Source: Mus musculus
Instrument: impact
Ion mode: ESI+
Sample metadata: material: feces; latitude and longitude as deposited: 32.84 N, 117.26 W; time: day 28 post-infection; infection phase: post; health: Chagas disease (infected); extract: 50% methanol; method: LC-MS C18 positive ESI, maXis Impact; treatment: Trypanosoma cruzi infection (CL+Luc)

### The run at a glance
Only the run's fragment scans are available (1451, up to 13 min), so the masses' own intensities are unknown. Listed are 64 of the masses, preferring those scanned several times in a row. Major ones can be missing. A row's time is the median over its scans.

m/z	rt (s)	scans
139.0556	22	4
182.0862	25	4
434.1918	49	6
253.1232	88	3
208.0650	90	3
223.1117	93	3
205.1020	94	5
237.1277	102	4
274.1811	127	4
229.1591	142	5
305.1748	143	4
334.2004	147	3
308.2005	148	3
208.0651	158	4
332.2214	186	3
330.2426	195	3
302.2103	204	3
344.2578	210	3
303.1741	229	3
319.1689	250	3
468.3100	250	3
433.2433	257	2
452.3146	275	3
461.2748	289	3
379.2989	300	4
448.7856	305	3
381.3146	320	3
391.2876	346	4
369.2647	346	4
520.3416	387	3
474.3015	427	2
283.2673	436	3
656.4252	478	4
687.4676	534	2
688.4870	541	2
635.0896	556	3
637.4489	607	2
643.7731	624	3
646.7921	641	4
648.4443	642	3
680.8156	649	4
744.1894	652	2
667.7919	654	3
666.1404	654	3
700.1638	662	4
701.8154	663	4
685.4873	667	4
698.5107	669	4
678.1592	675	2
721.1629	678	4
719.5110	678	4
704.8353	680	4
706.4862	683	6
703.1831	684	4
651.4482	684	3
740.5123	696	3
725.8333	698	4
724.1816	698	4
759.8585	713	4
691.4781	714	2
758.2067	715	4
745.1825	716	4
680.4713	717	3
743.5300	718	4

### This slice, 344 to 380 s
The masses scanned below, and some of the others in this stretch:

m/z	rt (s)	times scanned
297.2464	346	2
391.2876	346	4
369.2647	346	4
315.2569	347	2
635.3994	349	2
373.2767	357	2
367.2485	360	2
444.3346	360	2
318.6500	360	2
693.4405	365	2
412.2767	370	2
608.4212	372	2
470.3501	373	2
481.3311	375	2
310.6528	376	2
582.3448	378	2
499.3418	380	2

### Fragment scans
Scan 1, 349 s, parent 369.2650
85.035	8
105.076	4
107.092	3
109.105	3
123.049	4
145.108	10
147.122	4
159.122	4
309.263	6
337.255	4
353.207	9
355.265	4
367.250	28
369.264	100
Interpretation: Best ion formula, uncertain: C21H37O5+. This scan alone may not settle the call.

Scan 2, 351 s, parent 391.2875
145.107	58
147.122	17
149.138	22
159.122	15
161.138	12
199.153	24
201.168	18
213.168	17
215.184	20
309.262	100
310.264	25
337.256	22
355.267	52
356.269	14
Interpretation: The ion is C24H39O4+. This scan alone may not settle the call. Some main peaks are unassigned, so the spectrum may be mixed.

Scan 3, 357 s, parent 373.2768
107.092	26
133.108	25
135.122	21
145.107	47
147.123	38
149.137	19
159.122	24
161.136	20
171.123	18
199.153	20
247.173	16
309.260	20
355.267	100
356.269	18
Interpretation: The ion is C24H37O3+. Some main peaks are unassigned, so the spectrum may be mixed.

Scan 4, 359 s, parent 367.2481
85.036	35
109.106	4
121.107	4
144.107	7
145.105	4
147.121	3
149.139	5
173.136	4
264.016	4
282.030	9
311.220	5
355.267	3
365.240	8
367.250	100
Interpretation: Best ion formula, uncertain: C21H35O5+. This scan alone may not settle the call.

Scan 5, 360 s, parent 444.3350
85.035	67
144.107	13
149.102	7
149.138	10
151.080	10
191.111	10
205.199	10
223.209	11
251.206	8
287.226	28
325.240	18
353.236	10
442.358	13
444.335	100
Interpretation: Best ion formula, uncertain: C24H46NO6+. Some main peaks are unassigned, so the spectrum may be mixed.

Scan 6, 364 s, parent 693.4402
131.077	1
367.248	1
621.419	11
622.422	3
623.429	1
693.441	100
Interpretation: C33H66NaO13+; most likely C33H66O13 as [M+Na]+. No structure assigned. Another ion of the same compound would help confirm this.

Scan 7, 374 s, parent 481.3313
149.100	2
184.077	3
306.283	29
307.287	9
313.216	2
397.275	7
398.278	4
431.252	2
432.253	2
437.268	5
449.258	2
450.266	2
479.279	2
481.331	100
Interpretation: Ranked ion formulas (unconfirmed): C26H45N2O6+, score 0.25.

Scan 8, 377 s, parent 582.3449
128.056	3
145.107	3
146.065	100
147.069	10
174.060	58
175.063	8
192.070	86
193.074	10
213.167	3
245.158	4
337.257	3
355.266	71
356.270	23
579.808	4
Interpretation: The ion is C34H48NO7+. This scan alone may not settle the call.

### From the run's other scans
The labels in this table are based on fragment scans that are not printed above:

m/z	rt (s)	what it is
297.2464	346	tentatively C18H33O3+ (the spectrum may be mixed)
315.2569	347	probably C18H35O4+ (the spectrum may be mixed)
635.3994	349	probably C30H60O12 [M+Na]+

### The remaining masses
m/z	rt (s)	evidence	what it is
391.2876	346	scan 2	probably C24H39O4+ (the spectrum may be mixed)
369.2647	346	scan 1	tentatively C21H37O5+
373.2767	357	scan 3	probably C24H37O3+ (the spectrum may be mixed)
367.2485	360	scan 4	tentatively C21H35O5+
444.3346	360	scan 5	tentatively C24H46NO6+ (the spectrum may be mixed)
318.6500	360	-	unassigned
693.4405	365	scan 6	probably C33H66O13 [M+Na]+
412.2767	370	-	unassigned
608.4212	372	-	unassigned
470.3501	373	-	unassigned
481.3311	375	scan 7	unassigned
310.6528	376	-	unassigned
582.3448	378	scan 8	probably C34H48NO7+
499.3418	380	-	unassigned